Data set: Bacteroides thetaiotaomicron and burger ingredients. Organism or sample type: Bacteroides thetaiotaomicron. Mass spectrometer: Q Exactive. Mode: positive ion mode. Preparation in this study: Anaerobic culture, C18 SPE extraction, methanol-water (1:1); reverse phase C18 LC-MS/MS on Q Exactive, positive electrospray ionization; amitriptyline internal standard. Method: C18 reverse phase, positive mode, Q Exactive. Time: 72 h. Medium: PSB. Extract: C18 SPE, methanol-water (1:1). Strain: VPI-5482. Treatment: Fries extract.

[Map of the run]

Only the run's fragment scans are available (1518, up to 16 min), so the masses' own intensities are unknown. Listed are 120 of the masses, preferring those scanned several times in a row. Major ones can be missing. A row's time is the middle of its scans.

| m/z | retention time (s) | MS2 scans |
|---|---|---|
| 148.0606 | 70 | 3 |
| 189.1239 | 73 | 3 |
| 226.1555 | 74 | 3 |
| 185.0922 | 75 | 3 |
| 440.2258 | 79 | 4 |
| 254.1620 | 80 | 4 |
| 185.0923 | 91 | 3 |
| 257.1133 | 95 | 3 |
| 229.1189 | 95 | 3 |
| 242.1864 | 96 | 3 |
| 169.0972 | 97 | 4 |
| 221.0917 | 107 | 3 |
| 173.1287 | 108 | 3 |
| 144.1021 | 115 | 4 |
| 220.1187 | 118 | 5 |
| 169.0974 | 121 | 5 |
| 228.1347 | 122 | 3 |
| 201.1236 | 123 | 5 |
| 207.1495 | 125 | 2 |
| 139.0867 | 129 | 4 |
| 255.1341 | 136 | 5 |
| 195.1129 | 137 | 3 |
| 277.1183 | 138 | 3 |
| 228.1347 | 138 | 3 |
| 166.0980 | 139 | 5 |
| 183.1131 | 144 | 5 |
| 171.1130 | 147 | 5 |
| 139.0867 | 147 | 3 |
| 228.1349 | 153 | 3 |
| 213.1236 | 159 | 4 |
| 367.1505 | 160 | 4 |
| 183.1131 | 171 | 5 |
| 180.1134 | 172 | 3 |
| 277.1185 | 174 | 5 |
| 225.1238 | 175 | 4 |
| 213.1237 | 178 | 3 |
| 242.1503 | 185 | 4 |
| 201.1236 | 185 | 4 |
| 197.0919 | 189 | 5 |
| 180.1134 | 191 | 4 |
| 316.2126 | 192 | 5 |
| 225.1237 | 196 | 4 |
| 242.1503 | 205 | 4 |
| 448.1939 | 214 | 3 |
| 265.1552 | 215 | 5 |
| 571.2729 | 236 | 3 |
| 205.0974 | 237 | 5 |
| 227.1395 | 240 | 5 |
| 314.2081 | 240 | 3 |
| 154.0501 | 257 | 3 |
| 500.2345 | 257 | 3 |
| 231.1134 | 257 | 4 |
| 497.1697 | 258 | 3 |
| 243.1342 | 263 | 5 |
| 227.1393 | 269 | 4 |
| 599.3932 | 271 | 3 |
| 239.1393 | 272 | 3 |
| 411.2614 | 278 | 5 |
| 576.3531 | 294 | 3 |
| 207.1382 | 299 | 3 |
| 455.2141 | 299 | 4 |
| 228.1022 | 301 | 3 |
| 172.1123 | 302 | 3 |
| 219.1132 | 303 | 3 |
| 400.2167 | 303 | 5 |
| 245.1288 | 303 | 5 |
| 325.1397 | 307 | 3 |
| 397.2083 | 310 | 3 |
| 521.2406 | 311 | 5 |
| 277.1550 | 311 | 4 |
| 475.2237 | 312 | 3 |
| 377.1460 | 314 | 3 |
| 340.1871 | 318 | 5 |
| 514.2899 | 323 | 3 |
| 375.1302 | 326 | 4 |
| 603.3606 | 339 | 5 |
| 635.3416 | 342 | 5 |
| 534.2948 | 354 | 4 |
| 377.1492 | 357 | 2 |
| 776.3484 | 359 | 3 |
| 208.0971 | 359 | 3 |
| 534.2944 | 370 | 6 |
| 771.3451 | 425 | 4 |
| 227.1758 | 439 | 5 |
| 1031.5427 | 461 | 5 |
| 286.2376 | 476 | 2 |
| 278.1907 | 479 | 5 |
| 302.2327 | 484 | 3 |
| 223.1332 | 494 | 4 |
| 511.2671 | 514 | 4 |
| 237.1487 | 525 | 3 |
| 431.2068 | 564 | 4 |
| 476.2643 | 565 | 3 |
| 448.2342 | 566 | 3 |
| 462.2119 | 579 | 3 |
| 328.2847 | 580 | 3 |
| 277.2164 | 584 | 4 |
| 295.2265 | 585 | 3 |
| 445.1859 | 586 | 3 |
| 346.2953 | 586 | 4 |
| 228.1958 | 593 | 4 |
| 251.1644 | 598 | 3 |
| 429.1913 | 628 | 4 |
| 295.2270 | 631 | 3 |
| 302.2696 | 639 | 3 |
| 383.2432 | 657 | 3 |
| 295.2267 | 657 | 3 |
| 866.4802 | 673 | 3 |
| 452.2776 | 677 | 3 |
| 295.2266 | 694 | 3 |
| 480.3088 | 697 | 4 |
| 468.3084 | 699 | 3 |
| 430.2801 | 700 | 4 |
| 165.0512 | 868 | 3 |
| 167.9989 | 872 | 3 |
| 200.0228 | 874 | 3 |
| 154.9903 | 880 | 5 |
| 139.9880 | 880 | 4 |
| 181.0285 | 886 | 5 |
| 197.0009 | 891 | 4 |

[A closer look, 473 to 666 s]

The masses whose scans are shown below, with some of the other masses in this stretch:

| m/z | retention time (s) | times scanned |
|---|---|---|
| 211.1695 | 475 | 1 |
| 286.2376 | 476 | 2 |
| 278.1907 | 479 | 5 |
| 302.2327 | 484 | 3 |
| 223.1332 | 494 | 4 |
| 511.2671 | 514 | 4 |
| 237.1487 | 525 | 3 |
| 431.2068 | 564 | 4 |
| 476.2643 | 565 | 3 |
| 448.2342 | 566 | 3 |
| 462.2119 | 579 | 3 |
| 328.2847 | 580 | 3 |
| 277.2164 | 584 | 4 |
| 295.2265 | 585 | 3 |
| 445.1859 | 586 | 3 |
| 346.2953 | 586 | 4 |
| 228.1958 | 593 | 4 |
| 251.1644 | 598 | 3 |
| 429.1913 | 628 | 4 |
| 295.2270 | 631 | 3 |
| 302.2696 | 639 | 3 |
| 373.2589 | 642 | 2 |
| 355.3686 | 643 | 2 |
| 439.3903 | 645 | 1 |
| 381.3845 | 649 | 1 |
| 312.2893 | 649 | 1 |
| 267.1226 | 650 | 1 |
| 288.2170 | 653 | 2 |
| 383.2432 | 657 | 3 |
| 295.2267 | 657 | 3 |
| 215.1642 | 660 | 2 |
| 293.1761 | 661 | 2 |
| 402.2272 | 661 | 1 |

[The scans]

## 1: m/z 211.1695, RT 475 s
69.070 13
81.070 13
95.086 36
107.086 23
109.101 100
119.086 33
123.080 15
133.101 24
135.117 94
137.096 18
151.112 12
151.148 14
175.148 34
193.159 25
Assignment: Likely formula C13H22O2 ([M+H]+, ion C13H23O2+).
Annotated peaks:
- 193.159 = C13H21O+ loss of H2O
- 175.148 = C13H19+ loss of 2 H2O
- 151.148 = C11H19+ loss of C2H4O2
- 151.112 = C10H15O+ loss of C3H8O
- 137.096 = C9H13O+ loss of C4H10O
- 135.117 = C10H15+ loss of C3H8O2
- 133.101 = C10H13+
- 123.080 = C8H11O+ loss of C5H12O
- 109.101 = C8H13+
- 107.086 = C8H11+
- 95.086 = C7H11+
- 81.070 = C6H9+
- 69.070 = C5H9+

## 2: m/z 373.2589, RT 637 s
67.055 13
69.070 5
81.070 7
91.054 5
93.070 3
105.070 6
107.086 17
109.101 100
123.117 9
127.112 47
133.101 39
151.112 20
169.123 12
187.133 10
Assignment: The ion is C20H37O6+.
Possible structures (probability):
- 0.09 verbalactone, CCCCCC1CC(O)CC(=O)OC(CCCCC)CC(O)CC(=O)O1 as [M+H]+
- 0.04 4-Hydroxy-10-methyl-2-oxecanone, CC1CCCCCC(O)CC(=O)O1 as [2M+H]+
- 0.04 4-hydroxy-6-(3-methylbutyl)oxan-2-one, CC(C)CCC1CC(O)CC(=O)O1 as [2M+H]+
- 0.03 4-hydroxy-6-pentyloxan-2-one, CCCCCC1CC(O)CC(=O)O1 as [2M+H]+
- 0.80 not listed
Annotated peaks:
- 187.133 = C10H19O3+
- 169.123 = C10H17O2+
- 151.112 = C10H15O+
- 133.101 = C10H13+
- 127.112 = C8H15O+
- 123.117 = C9H15+
- 109.101 = C8H13+
- 107.086 = C8H11+
- 105.070 = C8H9+
- 91.054 = C7H7+
- 81.070 = C6H9+
- 69.070 = C5H9+
- 67.055 = C5H7+

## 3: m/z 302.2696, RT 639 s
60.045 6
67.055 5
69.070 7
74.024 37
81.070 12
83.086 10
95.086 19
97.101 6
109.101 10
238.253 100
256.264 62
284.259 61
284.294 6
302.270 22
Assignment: Likely formula C17H35NO3 ([M+H]+, ion C17H36NO3+). Likely class: Carboxylic acids and derivatives.
Possible structures for C17H35NO3 [M+H]+ (probability):
- 0.13 CCCCCCCCCCCCCCC(O)C(N)C(=O)O (in silico)
- 0.05 CC(C)CCCCCCCCCCCC(O)C(N)C(=O)O (in silico)
- 0.82 not listed
Annotated peaks:
- 302.270 = C17H36NO3+ precursor
- 284.259 = C17H34NO2+ loss of H2O
- 256.264 = C16H34NO+ loss of CH2O2
- 238.253 = C16H32N+ loss of CH2O2 + H2O
- 109.101 = C8H13+
- 97.101 = C7H13+
- 95.086 = C7H11+
- 83.086 = C6H11+
- 81.070 = C6H9+
- 74.024 = C2H4NO2+
- 69.070 = C5H9+
- 67.055 = C5H7+
- 60.045 = C2H6NO+

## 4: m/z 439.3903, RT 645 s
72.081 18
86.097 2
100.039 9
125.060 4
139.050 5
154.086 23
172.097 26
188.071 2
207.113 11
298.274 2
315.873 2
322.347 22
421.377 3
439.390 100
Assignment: C26H51N2O3+ fits the precursor's mass; [M+H]+ of C26H50N2O3. Structure not assigned.
Annotated peaks:
- 439.390 = C26H51N2O3+ precursor
- 322.347 = C22H44N+
- 298.274 = C18H36NO2+
- 172.097 = C8H14NO3+
- 154.086 = C8H12NO2+
- 139.050 = C6H7N2O2+
- 125.060 = C7H9O2+
- 100.039 = C4H6NO2+
- 86.097 = C5H12N+
- 72.081 = C4H10N+

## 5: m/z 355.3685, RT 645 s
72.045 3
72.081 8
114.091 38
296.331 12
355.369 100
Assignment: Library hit: C(CCCCCCCCCC)CCCCCNCCCCNC(C)=O; C22H46N2O; [M+H]+. The spectrum does not place double bonds or branches.
Annotated peaks:
- 355.369 = C22H47N2O+ precursor
- 296.331 = C20H42N+ loss of C2H5NO
- 114.091 = C6H12NO+
- 72.081 = C4H10N+
- 72.045 = C3H6NO+

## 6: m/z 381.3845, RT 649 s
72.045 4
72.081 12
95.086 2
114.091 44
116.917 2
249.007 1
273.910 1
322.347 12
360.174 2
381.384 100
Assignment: Likely formula C24H48N2O ([M+H]+, ion C24H49N2O+).
Possible structures for C24H48N2O [M+H]+ (probability):
- 0.16 CCCCCCCCC=CCCCCCCCCNCCCCNC(C)=O (in silico)
- 0.84 not listed
Annotated peaks:
- 381.384 = C24H49N2O+ precursor
- 322.347 = C22H44N+ loss of C2H5NO
- 114.091 = C6H12NO+
- 95.086 = C7H11+
- 72.081 = C4H10N+
- 72.045 = C3H6NO+

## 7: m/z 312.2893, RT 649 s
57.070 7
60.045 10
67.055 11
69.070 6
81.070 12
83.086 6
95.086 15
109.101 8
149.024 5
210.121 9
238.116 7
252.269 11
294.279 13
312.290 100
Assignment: The ion is C19H38NO2+.
Annotated peaks:
- 312.290 = C19H38NO2+ precursor
- 294.279 = C19H36NO+ loss of H2O
- 252.269 = C17H34N+ loss of C2H4O2
- 109.101 = C8H13+
- 95.086 = C7H11+
- 83.086 = C6H11+
- 81.070 = C6H9+
- 69.070 = C5H9+
- 67.055 = C5H7+
- 60.045 = C2H6NO+
- 57.070 = C4H9+

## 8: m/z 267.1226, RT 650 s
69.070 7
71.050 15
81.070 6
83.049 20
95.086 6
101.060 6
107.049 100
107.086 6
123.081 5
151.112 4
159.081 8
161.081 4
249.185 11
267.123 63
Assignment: The ion is C14H19O5+.
Annotated peaks:
- 267.123 = C14H19O5+ precursor
- 161.081 = C7H13O4+
- 159.081 = C11H11O+
- 123.081 = C8H11O+
- 107.086 = C8H11+
- 107.049 = C7H7O+
- 101.060 = C5H9O2+
- 95.086 = C7H11+
- 83.049 = C5H7O+
- 81.070 = C6H9+
- 71.050 = C4H7O+
- 69.070 = C5H9+

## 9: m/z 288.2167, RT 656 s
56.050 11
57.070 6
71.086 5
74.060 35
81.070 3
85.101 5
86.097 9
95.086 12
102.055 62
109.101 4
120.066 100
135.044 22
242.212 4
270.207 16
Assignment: The ion is C15H30NO4+.
Annotated peaks:
- 270.207 = C15H28NO3+ loss of H2O
- 135.044 = C8H7O2+
- 120.066 = C4H10NO3+
- 109.101 = C8H13+
- 102.055 = C4H8NO2+
- 95.086 = C7H11+
- 86.097 = C5H12N+
- 85.101 = C6H13+
- 74.060 = C3H8NO+
- 71.086 = C5H11+
- 57.070 = C4H9+
- 56.050 = C3H6N+

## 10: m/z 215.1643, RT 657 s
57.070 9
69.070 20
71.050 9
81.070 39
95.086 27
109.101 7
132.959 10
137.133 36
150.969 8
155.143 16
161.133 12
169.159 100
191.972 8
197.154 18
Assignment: Likely formula C12H22O3 ([M+H]+, ion C12H23O3+).
Possible structures for C12H22O3 [M+H]+ (probability):
- 0.41 5-oxododecanoic Acid, CCCCCCCC(=O)CCCC(=O)O
- 0.59 not listed
Annotated peaks:
- 197.154 = C12H21O2+ loss of H2O
- 169.159 = C11H21O+ loss of CH2O2
- 161.133 = C12H17+ loss of 3 H2O
- 155.143 = C10H19O+ loss of C2H4O2
- 137.133 = C10H17+ loss of C2H6O3
- 109.101 = C8H13+
- 95.086 = C7H11+
- 81.070 = C6H9+
- 71.050 = C4H7O+
- 69.070 = C5H9+
- 57.070 = C4H9+

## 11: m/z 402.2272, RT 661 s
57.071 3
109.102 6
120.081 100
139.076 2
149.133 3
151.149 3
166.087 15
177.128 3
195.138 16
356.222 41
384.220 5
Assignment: Likely formula C23H31NO5 ([M+H]+, ion C23H32NO5+).
Annotated peaks:
- 356.222 = C22H30NO3+ loss of CH2O2
- 195.138 = C12H19O2+
- 166.087 = C9H12NO2+
- 120.081 = C8H10N+
- 109.102 = C8H13+

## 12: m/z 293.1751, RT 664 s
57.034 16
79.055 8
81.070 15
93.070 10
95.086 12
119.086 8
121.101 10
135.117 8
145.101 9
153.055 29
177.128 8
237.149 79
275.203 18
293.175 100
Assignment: The ion is C17H25O4+.
Annotated peaks:
- 293.175 = C17H25O4+ precursor
- 237.149 = C14H21O3+ loss of C3H4O
- 177.128 = C12H17O+
- 153.055 = C8H9O3+
- 145.101 = C11H13+
- 135.117 = C10H15+
- 121.101 = C9H13+
- 119.086 = C9H11+
- 95.086 = C7H11+
- 93.070 = C7H9+
- 81.070 = C6H9+
- 79.055 = C6H7+
- 57.034 = C3H5O+

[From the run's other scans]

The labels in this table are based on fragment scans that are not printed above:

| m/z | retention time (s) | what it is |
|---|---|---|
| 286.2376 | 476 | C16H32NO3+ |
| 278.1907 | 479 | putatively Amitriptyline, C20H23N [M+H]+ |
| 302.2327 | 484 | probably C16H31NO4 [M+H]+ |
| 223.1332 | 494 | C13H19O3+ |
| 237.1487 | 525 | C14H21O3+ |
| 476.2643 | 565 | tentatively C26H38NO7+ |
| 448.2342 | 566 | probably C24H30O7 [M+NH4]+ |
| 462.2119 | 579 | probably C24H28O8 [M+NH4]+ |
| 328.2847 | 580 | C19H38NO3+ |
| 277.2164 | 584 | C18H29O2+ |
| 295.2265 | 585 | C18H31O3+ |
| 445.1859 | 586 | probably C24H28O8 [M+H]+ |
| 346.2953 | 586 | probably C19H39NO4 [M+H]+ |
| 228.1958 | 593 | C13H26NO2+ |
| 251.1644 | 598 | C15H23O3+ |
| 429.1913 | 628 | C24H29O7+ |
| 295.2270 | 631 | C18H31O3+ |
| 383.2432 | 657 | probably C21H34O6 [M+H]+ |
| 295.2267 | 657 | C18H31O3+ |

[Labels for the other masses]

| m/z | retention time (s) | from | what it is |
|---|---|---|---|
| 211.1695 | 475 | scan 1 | probably C13H22O2 [M+H]+ |
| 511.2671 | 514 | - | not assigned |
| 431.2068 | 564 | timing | probably [M+H]+ of the molecule that gives 448.2342 (C24H30O7) |
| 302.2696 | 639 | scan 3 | probably C17H35NO3 [M+H]+ |
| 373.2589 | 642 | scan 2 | C20H37O6+ |
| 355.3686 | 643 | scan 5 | putatively CCCCCCCCCCCCCCCCNCCCCNC(C)=O or an isomer, C22H46N2O [M+H]+, usually a lab contaminant |
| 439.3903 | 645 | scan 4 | probably C26H50N2O3 [M+H]+ |
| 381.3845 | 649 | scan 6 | probably C24H48N2O [M+H]+ |
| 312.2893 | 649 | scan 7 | C19H38NO2+ |
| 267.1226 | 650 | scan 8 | C14H19O5+ |
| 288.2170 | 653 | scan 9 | C15H30NO4+ |
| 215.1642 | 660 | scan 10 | probably C12H22O3 [M+H]+ |
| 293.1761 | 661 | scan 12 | C17H25O4+ |
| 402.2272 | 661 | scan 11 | probably C23H31NO5 [M+H]+ |

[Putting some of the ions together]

- At 566 s, 2 masses probably come from one molecule, C24H30O7: 448.2342 [M+NH4]+ and 431.2068 [M+H]+.